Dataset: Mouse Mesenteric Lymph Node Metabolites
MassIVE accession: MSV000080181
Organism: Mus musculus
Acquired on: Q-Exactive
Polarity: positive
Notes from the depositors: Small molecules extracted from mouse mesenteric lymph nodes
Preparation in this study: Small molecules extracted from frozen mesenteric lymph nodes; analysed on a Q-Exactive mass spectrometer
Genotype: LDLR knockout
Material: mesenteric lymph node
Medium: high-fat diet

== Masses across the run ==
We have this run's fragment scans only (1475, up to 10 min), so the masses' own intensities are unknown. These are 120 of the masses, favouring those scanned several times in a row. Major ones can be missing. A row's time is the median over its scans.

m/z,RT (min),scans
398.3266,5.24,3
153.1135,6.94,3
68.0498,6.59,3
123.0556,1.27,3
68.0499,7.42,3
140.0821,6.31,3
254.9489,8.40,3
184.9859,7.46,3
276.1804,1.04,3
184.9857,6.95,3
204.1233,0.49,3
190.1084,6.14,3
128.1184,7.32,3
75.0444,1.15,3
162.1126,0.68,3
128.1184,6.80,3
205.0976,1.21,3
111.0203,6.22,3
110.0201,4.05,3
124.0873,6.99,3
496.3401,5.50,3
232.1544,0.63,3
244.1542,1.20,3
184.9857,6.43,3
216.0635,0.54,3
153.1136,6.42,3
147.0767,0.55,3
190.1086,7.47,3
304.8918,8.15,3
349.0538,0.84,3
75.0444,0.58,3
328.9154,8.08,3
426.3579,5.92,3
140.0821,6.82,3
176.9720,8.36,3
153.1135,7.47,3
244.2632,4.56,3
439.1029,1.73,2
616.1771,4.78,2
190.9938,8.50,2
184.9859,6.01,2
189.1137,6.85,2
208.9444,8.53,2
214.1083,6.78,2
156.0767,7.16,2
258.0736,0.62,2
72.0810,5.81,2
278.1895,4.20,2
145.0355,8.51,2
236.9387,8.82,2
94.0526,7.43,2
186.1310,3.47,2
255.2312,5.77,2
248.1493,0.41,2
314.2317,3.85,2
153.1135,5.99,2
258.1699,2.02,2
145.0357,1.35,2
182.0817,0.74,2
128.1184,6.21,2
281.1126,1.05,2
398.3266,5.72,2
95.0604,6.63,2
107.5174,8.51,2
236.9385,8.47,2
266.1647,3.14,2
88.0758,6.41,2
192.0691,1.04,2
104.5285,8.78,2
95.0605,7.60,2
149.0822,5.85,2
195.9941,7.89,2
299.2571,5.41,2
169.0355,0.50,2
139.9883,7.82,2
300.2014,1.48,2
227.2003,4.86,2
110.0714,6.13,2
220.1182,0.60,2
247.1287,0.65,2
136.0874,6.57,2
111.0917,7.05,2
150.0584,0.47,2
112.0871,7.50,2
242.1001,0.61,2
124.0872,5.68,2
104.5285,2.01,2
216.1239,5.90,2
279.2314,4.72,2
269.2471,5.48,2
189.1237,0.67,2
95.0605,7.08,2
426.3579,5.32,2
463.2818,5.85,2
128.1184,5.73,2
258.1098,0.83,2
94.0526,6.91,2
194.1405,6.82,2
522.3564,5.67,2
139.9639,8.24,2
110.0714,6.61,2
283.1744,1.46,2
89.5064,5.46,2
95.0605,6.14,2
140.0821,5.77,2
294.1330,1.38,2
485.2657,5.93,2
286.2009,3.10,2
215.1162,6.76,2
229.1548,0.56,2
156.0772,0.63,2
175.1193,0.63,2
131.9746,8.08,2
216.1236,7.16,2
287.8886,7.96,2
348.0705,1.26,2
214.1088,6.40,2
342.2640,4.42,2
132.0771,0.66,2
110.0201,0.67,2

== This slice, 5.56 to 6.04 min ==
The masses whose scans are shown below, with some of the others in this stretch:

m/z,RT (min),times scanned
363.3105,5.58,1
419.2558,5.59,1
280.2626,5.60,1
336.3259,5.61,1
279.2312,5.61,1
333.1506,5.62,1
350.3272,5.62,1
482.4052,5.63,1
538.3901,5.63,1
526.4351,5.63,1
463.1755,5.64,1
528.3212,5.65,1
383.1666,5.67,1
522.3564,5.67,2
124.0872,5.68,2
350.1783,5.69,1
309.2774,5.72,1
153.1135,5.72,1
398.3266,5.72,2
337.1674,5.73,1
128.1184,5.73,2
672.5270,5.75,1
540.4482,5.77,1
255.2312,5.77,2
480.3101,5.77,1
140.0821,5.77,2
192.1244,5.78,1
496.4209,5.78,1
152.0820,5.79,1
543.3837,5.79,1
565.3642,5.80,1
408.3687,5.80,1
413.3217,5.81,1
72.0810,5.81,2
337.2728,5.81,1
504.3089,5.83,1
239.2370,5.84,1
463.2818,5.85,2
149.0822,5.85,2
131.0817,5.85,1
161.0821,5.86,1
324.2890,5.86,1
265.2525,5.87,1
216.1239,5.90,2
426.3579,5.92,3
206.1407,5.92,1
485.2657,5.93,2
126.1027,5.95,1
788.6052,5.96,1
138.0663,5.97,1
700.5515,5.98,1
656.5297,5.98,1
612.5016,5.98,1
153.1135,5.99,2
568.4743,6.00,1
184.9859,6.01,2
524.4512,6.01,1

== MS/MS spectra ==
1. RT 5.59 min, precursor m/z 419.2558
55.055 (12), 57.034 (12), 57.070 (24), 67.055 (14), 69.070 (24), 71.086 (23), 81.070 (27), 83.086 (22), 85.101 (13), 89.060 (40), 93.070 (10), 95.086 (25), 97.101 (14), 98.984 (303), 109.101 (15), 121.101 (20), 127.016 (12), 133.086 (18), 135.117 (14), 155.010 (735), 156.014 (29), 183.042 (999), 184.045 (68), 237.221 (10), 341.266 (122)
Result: Best ion formula, uncertain: C23H40KO4+. Another ion of the same compound would help confirm this.

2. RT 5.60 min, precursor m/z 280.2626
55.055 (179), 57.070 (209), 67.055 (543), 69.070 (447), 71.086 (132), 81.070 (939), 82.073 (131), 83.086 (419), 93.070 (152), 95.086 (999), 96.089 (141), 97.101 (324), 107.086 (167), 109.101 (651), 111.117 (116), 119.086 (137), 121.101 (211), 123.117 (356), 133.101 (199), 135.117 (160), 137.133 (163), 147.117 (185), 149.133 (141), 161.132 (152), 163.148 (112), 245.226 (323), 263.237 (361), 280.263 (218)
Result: Best ion formula, uncertain: C18H34NO+.

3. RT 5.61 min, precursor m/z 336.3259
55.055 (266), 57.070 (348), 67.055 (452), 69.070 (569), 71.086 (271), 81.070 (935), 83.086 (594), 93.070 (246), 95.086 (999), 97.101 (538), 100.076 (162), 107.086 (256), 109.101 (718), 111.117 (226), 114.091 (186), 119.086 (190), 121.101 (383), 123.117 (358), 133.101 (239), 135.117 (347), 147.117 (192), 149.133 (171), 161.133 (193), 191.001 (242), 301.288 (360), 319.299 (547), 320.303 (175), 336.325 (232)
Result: Fragments: 109.101 C8H13+, 95.086 C7H11+, 83.086 C6H11+, 81.070 C6H9+. A weak lead: FA 22:2 amide, C22H41NO, [M+H]+.

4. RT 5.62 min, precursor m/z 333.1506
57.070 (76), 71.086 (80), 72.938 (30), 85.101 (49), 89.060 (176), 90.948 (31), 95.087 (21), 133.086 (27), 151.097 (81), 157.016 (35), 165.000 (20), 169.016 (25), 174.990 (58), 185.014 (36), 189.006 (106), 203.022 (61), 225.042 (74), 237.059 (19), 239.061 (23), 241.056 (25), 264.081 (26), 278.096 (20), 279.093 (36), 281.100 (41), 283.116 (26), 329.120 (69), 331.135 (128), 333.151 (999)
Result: Small ions: 95.087 C7H11+, 89.060 C4H9O2+, 85.101 C6H13+, 71.086 C5H11+, 57.070 C4H9+.

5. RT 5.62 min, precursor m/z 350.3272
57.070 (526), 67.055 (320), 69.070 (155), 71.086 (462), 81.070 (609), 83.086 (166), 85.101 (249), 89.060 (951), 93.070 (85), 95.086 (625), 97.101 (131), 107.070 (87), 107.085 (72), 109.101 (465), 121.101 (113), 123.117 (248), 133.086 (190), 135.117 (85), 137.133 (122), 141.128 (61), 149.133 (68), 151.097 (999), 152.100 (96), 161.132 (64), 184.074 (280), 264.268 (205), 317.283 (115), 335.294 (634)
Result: Peaks explained: 151.097 C6H15O4+, 95.086 C7H11+, 81.070 C6H9+. Best ion formula, uncertain: C19H44NO4+.

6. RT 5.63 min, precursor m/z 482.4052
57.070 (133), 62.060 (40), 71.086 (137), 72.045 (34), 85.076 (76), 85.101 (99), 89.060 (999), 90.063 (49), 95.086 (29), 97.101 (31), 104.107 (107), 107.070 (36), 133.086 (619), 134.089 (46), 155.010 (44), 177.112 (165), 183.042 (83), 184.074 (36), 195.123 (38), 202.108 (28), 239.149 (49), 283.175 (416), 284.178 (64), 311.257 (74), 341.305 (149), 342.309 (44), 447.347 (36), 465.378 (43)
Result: Assigned ions: 283.175 C12H27O7+, 71.086 C5H11+. Likely formula C25H52O7 ([M+NH4]+, ion C25H56NO7+).
Ranked candidates for C25H52O7 [M+NH4]+:
  13% CCCCCCCCCCCCCOCCOCCOCCOCCOCCOCCO
  7% CCCCCCCCCCCC(C)OCCOCCOCCOCCOCCOCCO (in silico)
  80% something else

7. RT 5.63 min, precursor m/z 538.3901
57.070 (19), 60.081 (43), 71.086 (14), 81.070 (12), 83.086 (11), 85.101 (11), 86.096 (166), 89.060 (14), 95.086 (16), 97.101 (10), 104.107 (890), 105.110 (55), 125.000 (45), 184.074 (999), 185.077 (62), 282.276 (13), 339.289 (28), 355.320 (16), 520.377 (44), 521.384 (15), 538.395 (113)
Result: A weak lead: LPC 19:0, C27H56NO7P, [M+H]+.

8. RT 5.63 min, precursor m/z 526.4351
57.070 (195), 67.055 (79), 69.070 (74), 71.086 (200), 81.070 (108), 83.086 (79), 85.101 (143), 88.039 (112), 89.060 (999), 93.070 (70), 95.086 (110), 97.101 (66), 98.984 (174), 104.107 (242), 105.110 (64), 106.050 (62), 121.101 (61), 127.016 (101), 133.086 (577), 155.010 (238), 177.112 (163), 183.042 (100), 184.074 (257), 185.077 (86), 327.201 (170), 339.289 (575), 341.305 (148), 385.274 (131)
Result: Fragment formulas: 71.086 C5H11+, 57.070 C4H9+. Best ion formula, uncertain: C27H60NO8+.

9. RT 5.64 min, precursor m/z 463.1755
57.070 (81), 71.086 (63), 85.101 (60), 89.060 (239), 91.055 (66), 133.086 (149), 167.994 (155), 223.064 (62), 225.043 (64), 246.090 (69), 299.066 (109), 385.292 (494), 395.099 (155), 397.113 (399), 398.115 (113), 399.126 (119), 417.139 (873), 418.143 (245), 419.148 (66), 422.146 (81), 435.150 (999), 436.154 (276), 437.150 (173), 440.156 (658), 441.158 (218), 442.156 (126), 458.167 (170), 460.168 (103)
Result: Small ions: 91.055 C7H7+, 89.060 C4H9O2+, 85.101 C6H13+, 71.086 C5H11+, 57.070 C4H9+.

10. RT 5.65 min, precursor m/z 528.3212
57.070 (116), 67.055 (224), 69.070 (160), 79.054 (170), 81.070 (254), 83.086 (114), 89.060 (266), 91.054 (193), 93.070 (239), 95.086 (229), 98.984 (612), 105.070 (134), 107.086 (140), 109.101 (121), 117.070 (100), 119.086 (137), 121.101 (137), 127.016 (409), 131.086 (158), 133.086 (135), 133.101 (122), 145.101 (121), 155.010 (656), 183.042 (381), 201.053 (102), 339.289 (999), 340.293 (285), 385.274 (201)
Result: Small ions: 95.086 C7H11+, 93.070 C7H9+, 89.060 C4H9O2+, 81.070 C6H9+, 67.055 C5H7+.

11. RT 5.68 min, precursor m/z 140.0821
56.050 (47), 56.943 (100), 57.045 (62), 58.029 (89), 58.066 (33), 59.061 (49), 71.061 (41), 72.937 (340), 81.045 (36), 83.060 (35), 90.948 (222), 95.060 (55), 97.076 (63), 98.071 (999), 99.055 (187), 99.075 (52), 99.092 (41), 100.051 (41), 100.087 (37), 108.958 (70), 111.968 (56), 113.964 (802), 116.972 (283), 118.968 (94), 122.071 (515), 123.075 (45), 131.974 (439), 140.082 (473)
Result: Likely formula C6H9N3O ([M+H]+, ion C6H10N3O+).

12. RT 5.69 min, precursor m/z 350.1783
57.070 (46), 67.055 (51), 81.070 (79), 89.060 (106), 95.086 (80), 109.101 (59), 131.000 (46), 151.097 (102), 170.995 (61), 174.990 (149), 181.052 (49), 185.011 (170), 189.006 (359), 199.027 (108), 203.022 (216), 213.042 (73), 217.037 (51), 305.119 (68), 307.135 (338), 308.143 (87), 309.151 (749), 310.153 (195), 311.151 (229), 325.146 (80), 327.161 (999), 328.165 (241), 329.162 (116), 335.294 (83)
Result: Small ions: 109.101 C8H13+, 95.086 C7H11+, 89.060 C4H9O2+, 81.070 C6H9+, 67.055 C5H7+.

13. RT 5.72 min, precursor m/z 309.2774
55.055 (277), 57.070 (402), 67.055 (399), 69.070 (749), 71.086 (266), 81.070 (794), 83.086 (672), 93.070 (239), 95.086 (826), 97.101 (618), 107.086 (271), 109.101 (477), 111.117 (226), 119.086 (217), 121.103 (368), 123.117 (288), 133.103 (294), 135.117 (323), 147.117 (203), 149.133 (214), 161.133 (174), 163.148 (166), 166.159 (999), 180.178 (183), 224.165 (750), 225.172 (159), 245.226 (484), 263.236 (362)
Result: The ion is C20H37O2+. Likely class: Fatty Acyls.

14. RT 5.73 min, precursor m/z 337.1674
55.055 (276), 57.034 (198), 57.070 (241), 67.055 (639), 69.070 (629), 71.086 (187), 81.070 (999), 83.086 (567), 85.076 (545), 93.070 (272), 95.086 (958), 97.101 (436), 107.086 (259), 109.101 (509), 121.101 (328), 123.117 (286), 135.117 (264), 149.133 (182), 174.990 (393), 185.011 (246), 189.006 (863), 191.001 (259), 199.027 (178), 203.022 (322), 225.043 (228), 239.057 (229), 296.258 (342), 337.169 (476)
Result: Small ions: 95.086 C7H11+, 83.086 C6H11+, 81.070 C6H9+, 69.070 C5H9+, 67.055 C5H7+.

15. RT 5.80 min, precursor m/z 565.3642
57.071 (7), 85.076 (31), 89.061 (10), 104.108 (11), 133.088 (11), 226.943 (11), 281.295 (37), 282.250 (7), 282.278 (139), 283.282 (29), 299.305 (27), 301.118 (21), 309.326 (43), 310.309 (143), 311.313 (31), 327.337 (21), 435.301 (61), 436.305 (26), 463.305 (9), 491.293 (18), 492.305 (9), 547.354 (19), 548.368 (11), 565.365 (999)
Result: Likely formula C29H54N2O5S ([M+Na]+, ion C29H54N2NaO5S+). Another ion of the same compound would help confirm this.

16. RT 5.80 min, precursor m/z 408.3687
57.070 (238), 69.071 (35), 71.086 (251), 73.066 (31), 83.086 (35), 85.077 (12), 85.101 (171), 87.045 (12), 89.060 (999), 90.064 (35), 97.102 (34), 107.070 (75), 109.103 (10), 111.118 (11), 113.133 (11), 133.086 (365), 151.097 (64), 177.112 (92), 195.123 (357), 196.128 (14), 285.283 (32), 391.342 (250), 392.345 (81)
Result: Tentatively 2-[2-[2-(2-tetradecoxyethoxy)ethoxy]ethoxy]ethanol, CCCCCCCCCCCCCCOCCOCCOCCOCCO or a related isomer (C22H46O5, [M+NH4]+). Likely class: Organooxygen compounds.

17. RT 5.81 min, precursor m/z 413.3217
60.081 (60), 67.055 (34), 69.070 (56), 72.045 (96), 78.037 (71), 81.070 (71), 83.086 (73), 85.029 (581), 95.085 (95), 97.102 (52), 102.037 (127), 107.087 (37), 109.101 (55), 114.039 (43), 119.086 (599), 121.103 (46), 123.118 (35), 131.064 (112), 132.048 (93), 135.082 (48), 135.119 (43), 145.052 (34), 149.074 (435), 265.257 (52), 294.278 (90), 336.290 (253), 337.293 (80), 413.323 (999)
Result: Elutes with scan 16, and together they fit one molecule, C22H46O5, as [M+NH4]+ there and [M+Na]+ here. That would make the ion C22H46NaO5+.

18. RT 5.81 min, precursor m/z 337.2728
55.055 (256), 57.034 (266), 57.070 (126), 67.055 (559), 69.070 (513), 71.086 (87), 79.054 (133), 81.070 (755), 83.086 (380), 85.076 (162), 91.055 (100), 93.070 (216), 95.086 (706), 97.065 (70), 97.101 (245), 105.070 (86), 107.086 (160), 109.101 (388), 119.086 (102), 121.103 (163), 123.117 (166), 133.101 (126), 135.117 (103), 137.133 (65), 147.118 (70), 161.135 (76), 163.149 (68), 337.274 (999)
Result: Probably MG 18:2, C21H38O4, as [M+H-H2O]+.

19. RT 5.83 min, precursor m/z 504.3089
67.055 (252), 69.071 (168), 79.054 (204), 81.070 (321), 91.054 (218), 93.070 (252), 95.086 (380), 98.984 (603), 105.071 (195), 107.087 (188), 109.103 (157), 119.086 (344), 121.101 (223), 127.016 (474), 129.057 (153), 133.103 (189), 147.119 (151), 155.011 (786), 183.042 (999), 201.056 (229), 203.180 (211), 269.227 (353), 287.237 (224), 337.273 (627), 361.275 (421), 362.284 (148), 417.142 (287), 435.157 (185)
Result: Likely formula C25H43O7P ([M+NH4]+, ion C25H47NO7P+).
Ranked candidates for C25H43O7P [M+NH4]+:
  17% CCCCCC=CCC=CCC=CCC=CCCCC(=O)OCC(O)COP(=O)(O)OCC (in silico)
  4% CCCCCC=CCC=CCC=CCC=CCCCC(=O)OC(CO)COP(=O)(O)OCC (in silico)
  79% something else

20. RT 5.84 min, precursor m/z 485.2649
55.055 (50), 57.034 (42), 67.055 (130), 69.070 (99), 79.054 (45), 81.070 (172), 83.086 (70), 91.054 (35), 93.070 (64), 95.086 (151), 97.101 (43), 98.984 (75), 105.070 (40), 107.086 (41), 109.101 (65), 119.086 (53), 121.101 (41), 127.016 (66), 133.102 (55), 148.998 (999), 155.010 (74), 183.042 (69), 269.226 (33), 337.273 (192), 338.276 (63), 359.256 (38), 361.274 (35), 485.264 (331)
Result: Tentatively CCCCCC=CCC=CCCCCCCCC(=O)OCC(O)COP(=O)(O)OCC or a related isomer (C23H43O7P, [M+Na]+). Likely class: Glycerophospholipids.
Ranked candidates for C23H43O7P [M+Na]+:
  38% CCCCCC=CCC=CCCCCCCCC(=O)OCC(O)COP(=O)(O)OCC
  8% CCCCCC=CCC=CCCCCCCCC(=O)OCC(O)COP(=O)(OC)OC (in silico)
  54% something else

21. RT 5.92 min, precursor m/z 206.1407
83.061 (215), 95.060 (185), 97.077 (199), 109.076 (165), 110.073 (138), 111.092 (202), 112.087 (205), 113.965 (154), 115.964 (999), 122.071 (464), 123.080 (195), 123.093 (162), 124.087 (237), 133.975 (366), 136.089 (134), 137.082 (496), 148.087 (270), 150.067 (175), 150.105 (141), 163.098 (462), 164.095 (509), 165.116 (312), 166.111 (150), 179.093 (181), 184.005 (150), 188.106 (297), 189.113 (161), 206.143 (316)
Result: Peaks explained: 163.098 C8H11N4+, 148.087 C8H10N3+, 137.082 C6H9N4+, 122.071 C6H8N3+. Best ion formula, uncertain: C10H16N5+.

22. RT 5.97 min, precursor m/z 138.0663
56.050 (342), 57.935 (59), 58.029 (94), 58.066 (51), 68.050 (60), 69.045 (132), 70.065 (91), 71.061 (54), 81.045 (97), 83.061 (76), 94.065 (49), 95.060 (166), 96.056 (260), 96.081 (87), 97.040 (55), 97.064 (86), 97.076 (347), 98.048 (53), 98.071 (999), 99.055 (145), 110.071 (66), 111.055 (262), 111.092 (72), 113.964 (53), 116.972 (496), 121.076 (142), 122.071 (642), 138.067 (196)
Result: Fragments: 111.055 C5H7N2O+, 96.056 C4H6N3+, 95.060 C5H7N2+, 56.050 C3H6N+. Best ion formula, uncertain: C6H8N3O+.

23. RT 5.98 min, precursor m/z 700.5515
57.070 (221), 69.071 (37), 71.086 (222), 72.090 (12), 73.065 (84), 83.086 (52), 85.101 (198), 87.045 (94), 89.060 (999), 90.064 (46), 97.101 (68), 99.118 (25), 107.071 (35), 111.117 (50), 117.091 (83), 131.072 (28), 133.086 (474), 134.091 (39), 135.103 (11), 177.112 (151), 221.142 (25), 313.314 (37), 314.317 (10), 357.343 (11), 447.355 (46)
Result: Tentatively CCCCCCCCCCCCCCCCOCCOCCOCCOCCOCCOCCOCCOCCOCCOCCO or a related isomer (C36H74O11, [M+NH4]+). Likely class: Organooxygen compounds.

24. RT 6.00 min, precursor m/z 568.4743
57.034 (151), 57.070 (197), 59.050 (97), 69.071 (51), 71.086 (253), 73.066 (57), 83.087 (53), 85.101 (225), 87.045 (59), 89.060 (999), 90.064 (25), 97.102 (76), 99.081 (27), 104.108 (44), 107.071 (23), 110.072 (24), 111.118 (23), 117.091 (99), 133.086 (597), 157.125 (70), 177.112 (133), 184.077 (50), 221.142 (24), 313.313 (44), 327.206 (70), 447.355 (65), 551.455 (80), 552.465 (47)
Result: Fragments: 85.101 C6H13+, 71.086 C5H11+. Tentatively CCCCCCCCCCCCCCCCOCCOCCOCCOCCOCCOCCOCCO or a related isomer (C30H62O8, [M+NH4]+). Likely class: Organooxygen compounds.

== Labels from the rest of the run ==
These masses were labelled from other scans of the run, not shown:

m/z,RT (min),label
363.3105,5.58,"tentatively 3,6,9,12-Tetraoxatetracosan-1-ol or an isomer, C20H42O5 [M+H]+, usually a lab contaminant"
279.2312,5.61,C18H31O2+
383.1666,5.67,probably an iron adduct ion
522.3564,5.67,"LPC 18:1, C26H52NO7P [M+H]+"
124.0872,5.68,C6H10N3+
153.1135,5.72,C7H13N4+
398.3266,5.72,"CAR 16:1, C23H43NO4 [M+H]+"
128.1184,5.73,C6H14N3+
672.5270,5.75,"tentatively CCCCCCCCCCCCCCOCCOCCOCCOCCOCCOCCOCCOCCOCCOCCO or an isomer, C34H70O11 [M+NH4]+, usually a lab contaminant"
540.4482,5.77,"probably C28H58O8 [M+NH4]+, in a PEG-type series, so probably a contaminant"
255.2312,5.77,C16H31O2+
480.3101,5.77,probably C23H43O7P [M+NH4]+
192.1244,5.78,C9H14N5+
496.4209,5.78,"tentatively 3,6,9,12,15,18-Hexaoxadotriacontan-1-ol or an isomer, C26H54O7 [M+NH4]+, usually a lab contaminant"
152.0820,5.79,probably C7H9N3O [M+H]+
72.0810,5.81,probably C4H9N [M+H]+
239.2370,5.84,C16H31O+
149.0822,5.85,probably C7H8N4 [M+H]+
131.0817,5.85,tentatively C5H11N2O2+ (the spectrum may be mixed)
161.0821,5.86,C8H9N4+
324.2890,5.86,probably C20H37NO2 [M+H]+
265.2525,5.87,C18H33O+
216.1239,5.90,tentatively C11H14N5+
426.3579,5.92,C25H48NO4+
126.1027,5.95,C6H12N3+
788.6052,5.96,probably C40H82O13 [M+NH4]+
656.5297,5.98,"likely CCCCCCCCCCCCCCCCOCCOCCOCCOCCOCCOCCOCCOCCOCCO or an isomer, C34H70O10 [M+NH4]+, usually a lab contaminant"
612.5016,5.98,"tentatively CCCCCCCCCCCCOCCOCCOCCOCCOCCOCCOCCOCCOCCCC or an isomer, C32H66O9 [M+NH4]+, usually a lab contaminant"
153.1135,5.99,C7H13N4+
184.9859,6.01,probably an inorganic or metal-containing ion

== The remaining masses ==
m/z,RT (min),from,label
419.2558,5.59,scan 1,tentatively C23H40KO4+
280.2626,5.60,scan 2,tentatively C18H34NO+
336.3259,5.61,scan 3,"tentatively FA 22:2 amide, C22H41NO [M+H]+, usually a lab contaminant"
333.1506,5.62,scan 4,not assigned
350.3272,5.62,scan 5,tentatively C19H44NO4+
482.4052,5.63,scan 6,probably C25H52O7 [M+NH4]+
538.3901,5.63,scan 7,"tentatively LPC 19:0, C27H56NO7P [M+H]+"
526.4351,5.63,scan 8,tentatively C27H60NO8+
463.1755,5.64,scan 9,not assigned
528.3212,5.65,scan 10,not assigned
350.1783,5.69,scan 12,not assigned
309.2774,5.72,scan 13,C20H37O2+
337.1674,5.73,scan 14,not assigned
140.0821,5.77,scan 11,probably C6H9N3O [M+H]+
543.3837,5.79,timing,probably [M+H]+ of the molecule that gives 565.3642 (C29H54N2O5S)
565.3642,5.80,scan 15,probably C29H54N2O5S [M+Na]+
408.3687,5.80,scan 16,"tentatively 2-[2-[2-(2-tetradecoxyethoxy)ethoxy]ethoxy]ethanol or an isomer, C22H46O5 [M+NH4]+, usually a lab contaminant"
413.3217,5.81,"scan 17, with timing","probably [M+Na]+ of the molecule that gives 408.3687 (C22H46O5), usually a lab contaminant"
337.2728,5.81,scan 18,"likely MG 18:2, C21H38O4 [M+H-H2O]+"
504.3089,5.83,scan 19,probably C25H43O7P [M+NH4]+
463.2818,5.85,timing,probably [M+H]+ of the molecule that gives 485.2657 (tentatively CCCCCC=CCC=CCCCCCCCC(=O)OCC(O)COP(=O)(O)OCC or an isomer)
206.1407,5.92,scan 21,tentatively C10H16N5+
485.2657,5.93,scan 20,"tentatively CCCCCC=CCC=CCCCCCCCC(=O)OCC(O)COP(=O)(O)OCC or an isomer, C23H43O7P [M+Na]+"
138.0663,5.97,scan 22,tentatively C6H8N3O+
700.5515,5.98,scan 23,"tentatively CCCCCCCCCCCCCCCCOCCOCCOCCOCCOCCOCCOCCOCCOCCOCCO or an isomer, C36H74O11 [M+NH4]+, usually a lab contaminant"
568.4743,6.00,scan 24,"tentatively CCCCCCCCCCCCCCCCOCCOCCOCCOCCOCCOCCOCCO or an isomer, C30H62O8 [M+NH4]+, usually a lab contaminant"
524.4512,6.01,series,"probably an ethoxylated polymer, in a series with steps of C2H4O"

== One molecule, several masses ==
- At 5.80 min, 2 masses probably come from one molecule, C29H54N2O5S: 565.3642 [M+Na]+ and 543.3837 [M+H]+.
- At 5.80 min, 2 masses probably come from one molecule, tentatively 2-[2-[2-(2-tetradecoxyethoxy)ethoxy]ethoxy]ethanol or an isomer (C22H46O5), usually a lab contaminant: 408.3687 [M+NH4]+ and 413.3217 [M+Na]+.
- At 5.93 min, 2 masses probably come from one molecule, tentatively CCCCCC=CCC=CCCCCCCCC(=O)OCC(O)COP(=O)(O)OCC or an isomer (C23H43O7P): 485.2657 [M+Na]+ and 463.2818 [M+H]+.